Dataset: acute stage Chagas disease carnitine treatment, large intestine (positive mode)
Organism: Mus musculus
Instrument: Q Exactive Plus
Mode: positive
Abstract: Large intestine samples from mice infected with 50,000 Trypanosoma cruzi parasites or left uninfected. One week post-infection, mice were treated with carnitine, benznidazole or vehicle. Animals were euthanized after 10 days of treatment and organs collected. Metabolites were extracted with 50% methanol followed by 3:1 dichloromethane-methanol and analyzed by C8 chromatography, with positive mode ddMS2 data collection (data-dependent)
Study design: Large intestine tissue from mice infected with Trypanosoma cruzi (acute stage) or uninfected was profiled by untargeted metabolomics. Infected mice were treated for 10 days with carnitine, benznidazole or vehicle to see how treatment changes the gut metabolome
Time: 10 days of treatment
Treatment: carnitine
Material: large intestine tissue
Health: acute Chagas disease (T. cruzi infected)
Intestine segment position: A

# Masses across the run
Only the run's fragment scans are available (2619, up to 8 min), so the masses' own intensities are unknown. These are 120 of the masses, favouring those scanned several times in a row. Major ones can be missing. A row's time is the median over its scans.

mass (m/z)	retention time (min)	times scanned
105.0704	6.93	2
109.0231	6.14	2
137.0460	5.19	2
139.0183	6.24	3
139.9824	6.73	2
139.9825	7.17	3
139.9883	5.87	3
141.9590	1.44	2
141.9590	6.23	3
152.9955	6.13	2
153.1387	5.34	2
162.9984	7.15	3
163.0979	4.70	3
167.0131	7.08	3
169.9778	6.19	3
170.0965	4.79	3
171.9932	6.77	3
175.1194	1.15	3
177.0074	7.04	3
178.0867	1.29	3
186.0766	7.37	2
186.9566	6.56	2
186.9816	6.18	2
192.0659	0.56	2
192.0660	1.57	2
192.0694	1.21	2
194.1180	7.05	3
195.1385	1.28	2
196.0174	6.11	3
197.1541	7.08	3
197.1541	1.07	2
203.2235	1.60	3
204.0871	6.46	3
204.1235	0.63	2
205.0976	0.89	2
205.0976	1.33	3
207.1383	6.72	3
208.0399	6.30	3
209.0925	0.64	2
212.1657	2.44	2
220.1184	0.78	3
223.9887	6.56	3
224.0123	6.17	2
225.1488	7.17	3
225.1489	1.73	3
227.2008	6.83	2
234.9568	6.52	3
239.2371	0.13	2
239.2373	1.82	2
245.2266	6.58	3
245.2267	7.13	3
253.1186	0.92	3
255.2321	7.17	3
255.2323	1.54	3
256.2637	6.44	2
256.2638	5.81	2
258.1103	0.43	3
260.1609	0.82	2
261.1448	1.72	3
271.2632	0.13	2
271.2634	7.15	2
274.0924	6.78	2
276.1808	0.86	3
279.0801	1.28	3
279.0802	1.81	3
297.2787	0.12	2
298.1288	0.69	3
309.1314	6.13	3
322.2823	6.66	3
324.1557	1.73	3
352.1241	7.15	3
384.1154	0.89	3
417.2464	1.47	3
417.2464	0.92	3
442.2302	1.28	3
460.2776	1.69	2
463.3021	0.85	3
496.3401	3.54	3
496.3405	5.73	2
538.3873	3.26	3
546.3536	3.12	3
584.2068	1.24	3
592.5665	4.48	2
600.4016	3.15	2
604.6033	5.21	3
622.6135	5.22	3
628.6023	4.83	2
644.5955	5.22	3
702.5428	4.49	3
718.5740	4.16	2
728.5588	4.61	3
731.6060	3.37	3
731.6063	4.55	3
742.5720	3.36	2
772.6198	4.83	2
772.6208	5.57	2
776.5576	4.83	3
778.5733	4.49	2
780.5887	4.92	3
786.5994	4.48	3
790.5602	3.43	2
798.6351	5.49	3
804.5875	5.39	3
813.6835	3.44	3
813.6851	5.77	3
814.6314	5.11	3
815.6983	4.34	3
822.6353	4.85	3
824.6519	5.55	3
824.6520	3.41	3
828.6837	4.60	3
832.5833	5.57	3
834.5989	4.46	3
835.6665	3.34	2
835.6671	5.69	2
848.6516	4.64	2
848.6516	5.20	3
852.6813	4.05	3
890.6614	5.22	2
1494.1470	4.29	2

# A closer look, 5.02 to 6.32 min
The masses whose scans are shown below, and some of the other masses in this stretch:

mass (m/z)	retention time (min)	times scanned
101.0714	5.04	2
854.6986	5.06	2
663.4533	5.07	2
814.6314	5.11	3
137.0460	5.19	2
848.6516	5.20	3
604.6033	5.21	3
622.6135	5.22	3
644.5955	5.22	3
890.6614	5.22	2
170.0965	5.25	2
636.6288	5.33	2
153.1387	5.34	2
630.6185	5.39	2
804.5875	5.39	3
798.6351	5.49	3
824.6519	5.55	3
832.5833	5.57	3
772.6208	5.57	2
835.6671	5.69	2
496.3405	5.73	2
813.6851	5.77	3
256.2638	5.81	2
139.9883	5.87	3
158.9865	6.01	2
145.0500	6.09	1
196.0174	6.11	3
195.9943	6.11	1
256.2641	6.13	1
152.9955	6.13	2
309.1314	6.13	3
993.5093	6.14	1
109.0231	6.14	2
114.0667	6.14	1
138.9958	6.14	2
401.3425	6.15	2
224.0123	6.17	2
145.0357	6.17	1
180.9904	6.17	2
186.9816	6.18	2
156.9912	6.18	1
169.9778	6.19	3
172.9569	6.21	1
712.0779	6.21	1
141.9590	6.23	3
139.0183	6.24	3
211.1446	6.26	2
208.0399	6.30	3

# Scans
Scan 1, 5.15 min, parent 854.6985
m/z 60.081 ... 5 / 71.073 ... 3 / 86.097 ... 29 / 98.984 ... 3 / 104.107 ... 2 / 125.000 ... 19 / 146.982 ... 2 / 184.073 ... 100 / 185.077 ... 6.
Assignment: Assigned product ions: 184.073 C5H15NO4P+, 125.000 C2H6O4P+, 86.097 C5H12N+. C50H97NO7P+; most likely C50H96NO7P as [M+H]+. No structure assigned.

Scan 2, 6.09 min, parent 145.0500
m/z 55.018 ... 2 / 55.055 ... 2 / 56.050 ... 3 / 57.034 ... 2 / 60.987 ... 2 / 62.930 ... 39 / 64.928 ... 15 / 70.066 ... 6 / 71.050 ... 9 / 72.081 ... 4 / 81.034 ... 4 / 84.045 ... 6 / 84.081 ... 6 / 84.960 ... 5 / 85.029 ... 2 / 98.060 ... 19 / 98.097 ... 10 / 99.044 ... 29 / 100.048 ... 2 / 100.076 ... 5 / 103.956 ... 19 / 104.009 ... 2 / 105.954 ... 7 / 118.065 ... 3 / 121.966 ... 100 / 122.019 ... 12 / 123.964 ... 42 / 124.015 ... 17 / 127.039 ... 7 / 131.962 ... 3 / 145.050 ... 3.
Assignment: Mass differences fit CH2O2 to 99.044. Peaks explained: 127.039 C6H7O3+, 99.044 C5H7O2+, 71.050 C4H7O+. The ion is C6H9O4+. Some main peaks are unassigned, so the spectrum may be mixed.

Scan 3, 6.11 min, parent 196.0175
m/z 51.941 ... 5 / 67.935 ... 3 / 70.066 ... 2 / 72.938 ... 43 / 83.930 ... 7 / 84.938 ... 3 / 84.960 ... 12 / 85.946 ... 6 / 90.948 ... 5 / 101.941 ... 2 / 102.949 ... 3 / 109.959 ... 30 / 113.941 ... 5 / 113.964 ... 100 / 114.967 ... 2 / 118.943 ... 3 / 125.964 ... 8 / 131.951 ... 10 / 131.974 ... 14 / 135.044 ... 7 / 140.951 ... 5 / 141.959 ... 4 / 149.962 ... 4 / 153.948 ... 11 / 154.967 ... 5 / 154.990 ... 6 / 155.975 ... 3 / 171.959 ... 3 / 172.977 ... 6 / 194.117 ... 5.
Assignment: Likely inorganic or metal-containing ion.

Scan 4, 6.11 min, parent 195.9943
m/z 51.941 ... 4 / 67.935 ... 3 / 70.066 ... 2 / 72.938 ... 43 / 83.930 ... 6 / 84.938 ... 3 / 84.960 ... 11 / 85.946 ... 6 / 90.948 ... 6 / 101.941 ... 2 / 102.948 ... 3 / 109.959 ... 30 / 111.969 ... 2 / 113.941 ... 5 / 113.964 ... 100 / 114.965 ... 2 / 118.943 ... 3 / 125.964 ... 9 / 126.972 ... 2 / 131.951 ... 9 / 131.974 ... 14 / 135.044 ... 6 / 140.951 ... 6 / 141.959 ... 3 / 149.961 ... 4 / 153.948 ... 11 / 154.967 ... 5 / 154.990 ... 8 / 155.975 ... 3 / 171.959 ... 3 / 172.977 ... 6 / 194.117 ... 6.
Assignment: Likely inorganic or metal-containing ion.

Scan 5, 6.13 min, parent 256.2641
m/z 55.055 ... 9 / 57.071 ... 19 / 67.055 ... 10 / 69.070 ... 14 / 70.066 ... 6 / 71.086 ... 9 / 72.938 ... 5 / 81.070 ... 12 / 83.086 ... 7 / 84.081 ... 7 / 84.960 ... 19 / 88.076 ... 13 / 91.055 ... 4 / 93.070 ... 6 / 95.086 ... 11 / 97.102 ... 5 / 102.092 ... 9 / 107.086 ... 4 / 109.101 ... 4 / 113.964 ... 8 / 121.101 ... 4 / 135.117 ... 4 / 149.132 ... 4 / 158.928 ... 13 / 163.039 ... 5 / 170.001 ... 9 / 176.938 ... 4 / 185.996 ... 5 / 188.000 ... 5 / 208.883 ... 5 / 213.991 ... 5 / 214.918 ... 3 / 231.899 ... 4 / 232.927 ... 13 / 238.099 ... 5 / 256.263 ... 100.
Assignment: Peaks explained: 88.076 C4H10NO+, 69.070 C5H9+, 57.071 C4H9+. Ion formula probably C16H34NO+.

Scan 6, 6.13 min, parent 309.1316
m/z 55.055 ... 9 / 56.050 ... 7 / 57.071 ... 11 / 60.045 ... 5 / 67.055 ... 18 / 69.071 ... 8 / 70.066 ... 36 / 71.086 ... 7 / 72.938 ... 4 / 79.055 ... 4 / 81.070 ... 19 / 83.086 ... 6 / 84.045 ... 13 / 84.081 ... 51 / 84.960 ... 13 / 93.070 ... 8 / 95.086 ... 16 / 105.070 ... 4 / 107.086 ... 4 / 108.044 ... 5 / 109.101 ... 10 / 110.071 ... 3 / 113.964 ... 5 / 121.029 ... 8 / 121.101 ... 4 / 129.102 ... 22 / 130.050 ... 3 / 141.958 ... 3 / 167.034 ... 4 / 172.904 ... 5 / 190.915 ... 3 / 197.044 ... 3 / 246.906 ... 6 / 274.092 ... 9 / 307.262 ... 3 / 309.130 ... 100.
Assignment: Fragments with one fitting formula: 95.086 C7H11+, 84.081 C5H10N+, 81.070 C6H9+, 70.066 C4H8N+, 67.055 C5H7+. Often a marker: 84.081 (lysine or pipecolate immonium), 70.066 (proline immonium); isomers are possible. Formula: undetermined. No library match.

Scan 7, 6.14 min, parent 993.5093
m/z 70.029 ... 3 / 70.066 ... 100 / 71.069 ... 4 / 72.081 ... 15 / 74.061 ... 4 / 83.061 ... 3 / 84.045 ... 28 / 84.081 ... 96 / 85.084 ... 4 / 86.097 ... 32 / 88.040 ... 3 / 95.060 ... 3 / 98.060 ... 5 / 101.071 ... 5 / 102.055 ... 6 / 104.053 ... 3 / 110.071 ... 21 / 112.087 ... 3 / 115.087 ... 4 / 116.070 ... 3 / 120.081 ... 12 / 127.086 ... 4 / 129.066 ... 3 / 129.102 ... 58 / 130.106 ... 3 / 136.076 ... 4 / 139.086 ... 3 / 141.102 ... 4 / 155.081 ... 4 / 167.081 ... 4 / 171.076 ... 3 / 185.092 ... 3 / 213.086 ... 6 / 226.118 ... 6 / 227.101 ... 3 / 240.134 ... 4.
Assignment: Fragments with one fitting formula: 110.071 C5H8N3+, 86.097 C5H12N+, 84.081 C5H10N+, 84.045 C4H6NO+, 70.066 C4H8N+. Often a marker: 110.071 (histidine immonium), 86.097 (leucine or isoleucine immonium), 84.081 (lysine or pipecolate immonium); isomers are possible. Formula: undetermined. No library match.

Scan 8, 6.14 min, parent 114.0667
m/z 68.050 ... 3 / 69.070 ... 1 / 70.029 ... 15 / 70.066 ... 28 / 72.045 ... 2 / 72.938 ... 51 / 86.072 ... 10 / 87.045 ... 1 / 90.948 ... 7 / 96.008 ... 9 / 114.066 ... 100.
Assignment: Mass differences fit CO to 86.072. Fragments: 86.072 C3H8N3+, 70.029 C3H4NO+. Ion formula probably C4H8N3O+.

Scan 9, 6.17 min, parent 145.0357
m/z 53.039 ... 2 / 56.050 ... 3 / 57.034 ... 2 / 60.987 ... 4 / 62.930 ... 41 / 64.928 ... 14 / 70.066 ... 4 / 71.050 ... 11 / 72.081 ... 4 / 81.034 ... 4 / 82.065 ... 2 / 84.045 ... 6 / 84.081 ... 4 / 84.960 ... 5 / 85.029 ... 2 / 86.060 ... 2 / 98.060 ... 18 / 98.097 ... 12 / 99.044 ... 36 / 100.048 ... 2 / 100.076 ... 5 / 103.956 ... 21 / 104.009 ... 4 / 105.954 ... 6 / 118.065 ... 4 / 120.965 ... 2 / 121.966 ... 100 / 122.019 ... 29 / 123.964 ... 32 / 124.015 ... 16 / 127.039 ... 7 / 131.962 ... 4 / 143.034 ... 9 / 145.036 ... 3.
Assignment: Likely inorganic or metal-containing ion. A better scan would help confirm this.

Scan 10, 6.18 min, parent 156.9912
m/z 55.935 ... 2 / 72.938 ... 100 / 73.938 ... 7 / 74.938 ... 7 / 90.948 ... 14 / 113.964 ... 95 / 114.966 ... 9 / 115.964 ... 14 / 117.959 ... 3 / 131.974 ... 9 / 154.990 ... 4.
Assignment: Likely inorganic or metal-containing ion.

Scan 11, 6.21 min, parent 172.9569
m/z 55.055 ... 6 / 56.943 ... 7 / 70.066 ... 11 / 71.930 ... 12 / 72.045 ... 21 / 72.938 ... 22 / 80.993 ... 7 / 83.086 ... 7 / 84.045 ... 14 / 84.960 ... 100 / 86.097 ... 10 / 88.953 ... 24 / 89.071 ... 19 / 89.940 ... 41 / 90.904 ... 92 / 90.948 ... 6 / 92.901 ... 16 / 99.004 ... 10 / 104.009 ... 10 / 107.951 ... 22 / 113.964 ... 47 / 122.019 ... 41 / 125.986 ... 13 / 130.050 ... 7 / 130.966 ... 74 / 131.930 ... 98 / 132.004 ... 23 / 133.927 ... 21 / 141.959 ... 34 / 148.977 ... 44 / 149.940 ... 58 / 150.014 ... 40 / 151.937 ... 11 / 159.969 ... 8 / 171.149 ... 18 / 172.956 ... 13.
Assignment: Likely inorganic or metal-containing ion.

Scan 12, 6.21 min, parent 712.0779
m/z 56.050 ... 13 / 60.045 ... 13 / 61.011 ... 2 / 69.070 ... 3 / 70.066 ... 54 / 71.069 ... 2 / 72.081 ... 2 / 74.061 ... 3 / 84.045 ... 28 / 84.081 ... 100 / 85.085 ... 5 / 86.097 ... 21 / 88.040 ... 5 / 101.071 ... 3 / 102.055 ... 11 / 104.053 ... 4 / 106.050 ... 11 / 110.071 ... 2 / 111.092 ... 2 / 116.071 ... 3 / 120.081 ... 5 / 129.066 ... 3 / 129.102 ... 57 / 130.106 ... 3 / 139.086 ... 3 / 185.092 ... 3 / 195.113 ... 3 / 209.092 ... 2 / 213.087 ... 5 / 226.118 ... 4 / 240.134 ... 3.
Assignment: Fragments with one fitting formula: 86.097 C5H12N+, 84.081 C5H10N+, 84.045 C4H6NO+, 70.066 C4H8N+, 60.045 C2H6NO+. Often a marker: 86.097 (leucine or isoleucine immonium), 84.081 (lysine or pipecolate immonium), 84.045 (glutamate or glutamine fragment); isomers are possible. Formula: undetermined. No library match.

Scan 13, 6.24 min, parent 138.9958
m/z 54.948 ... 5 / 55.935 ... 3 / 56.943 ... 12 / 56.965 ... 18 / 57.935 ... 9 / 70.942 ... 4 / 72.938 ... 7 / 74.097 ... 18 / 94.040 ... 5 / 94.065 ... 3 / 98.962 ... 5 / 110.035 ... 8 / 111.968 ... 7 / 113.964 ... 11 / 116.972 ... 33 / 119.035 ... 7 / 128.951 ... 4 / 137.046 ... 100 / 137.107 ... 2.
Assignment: Likely inorganic or metal-containing ion. A better scan would help confirm this.

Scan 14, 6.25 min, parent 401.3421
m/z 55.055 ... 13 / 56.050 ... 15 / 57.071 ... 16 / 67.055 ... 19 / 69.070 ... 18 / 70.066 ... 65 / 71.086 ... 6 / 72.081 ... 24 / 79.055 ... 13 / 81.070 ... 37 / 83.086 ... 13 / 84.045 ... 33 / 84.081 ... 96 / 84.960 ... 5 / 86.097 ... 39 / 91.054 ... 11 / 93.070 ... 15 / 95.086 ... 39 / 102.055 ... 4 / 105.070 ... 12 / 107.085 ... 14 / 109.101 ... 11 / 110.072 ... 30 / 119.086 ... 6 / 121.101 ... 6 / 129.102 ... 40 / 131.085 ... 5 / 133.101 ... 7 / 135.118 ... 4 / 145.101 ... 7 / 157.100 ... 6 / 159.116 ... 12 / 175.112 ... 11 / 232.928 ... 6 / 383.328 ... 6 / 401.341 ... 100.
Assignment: Fragments with one fitting formula: 95.086 C7H11+, 86.097 C5H12N+, 84.081 C5H10N+, 81.070 C6H9+, 70.066 C4H8N+. Often a marker: 86.097 (leucine or isoleucine immonium), 84.081 (lysine or pipecolate immonium), 70.066 (proline immonium); isomers are possible. Formula: undetermined. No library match.

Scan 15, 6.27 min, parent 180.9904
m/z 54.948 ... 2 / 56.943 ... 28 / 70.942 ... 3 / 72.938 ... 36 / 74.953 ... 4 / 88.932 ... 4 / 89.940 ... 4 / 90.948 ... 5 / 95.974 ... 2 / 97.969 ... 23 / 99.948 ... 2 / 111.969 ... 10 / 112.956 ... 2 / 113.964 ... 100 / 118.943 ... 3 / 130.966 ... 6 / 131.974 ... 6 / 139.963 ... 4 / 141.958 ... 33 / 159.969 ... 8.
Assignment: Likely inorganic or metal-containing ion.

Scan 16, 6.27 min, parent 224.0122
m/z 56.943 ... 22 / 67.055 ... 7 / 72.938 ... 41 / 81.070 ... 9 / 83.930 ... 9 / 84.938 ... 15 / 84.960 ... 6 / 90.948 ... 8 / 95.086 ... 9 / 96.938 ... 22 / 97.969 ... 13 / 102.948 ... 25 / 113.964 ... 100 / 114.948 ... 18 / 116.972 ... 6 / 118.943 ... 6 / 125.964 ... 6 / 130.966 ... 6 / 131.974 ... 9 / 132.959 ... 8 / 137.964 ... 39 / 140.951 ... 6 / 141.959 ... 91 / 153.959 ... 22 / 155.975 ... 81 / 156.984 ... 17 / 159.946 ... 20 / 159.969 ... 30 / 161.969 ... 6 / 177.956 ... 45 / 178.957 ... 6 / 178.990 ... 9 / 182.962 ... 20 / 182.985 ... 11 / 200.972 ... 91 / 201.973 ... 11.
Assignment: Likely inorganic or metal-containing ion.

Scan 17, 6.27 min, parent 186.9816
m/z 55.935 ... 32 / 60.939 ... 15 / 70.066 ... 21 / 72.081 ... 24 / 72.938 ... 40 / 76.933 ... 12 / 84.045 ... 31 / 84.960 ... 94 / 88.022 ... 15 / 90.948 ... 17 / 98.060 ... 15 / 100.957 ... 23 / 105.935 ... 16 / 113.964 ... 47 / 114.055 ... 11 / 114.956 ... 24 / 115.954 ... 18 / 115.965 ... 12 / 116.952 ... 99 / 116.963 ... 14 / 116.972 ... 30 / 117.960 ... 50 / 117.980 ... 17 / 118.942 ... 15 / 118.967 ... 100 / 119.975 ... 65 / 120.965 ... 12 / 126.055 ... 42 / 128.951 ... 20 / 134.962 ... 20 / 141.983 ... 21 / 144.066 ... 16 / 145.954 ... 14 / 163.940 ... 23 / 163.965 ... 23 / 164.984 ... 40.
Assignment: Likely inorganic or metal-containing ion.

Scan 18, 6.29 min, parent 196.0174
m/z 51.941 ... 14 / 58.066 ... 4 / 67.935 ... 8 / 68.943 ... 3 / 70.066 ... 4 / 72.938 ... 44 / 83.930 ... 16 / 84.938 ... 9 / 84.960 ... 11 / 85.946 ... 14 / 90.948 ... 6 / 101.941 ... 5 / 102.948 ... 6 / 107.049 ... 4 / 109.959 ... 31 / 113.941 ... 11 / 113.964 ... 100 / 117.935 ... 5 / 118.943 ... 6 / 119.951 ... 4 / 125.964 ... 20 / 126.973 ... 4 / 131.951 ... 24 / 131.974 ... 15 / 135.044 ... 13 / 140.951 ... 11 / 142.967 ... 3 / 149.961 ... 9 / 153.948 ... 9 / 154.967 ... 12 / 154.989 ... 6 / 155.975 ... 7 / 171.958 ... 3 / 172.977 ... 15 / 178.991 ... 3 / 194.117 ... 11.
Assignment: Likely inorganic or metal-containing ion.

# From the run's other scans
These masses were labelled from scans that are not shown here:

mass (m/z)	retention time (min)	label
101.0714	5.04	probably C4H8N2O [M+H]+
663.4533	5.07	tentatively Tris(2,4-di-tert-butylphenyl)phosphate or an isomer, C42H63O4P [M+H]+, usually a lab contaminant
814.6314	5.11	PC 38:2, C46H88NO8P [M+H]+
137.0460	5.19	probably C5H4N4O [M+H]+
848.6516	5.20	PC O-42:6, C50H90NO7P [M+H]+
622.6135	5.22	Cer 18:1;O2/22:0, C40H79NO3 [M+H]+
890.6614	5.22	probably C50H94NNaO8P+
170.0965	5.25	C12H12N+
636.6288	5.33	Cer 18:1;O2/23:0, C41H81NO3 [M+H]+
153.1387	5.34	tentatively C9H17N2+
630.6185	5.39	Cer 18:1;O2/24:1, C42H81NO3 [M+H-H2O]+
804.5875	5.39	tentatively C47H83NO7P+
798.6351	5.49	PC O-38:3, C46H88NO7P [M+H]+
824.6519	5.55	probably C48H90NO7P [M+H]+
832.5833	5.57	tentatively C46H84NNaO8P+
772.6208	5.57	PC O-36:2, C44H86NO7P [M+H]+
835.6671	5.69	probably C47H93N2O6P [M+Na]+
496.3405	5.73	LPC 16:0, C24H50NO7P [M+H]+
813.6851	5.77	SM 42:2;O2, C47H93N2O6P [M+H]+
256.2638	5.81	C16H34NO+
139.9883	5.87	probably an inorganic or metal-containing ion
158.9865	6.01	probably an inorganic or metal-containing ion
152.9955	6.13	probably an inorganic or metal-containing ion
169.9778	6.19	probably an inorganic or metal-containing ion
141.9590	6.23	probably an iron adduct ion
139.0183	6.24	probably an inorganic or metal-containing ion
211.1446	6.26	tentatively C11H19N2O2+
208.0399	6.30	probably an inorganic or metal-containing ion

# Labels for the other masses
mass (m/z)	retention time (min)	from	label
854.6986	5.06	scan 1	probably C50H96NO7P [M+H]+
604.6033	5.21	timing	probably [M+H-H2O]+ of the molecule that gives 622.6135 (Cer 18:1;O2/22:0)
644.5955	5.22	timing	probably [M+Na]+ of the molecule that gives 622.6135 (Cer 18:1;O2/22:0)
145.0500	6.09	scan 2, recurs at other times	probably C6H9O4+ (the spectrum may be mixed) (perhaps background, or a peak's tail)
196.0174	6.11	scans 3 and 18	probably an inorganic or metal-containing ion
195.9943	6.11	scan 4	probably an inorganic or metal-containing ion
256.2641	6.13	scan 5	tentatively C16H34NO+
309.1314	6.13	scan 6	unlabelled
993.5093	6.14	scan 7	unlabelled
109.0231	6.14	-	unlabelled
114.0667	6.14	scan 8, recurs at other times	tentatively C4H8N3O+ (perhaps background, or a peak's tail)
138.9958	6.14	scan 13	probably an inorganic or metal-containing ion
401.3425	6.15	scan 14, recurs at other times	unlabelled (perhaps background, or a peak's tail)
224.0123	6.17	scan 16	probably an inorganic or metal-containing ion
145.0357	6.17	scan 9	probably an inorganic or metal-containing ion
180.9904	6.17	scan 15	probably an inorganic or metal-containing ion
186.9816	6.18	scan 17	probably an inorganic or metal-containing ion
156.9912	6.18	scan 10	probably an inorganic or metal-containing ion
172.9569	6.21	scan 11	probably an inorganic or metal-containing ion
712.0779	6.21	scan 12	unlabelled

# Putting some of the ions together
- At 5.22 min, 3 masses probably come from one molecule, Cer 18:1;O2/22:0 (C40H79NO3): 622.6135 [M+H]+, 644.5955 [M+Na]+ and 604.6033 [M+H-H2O]+.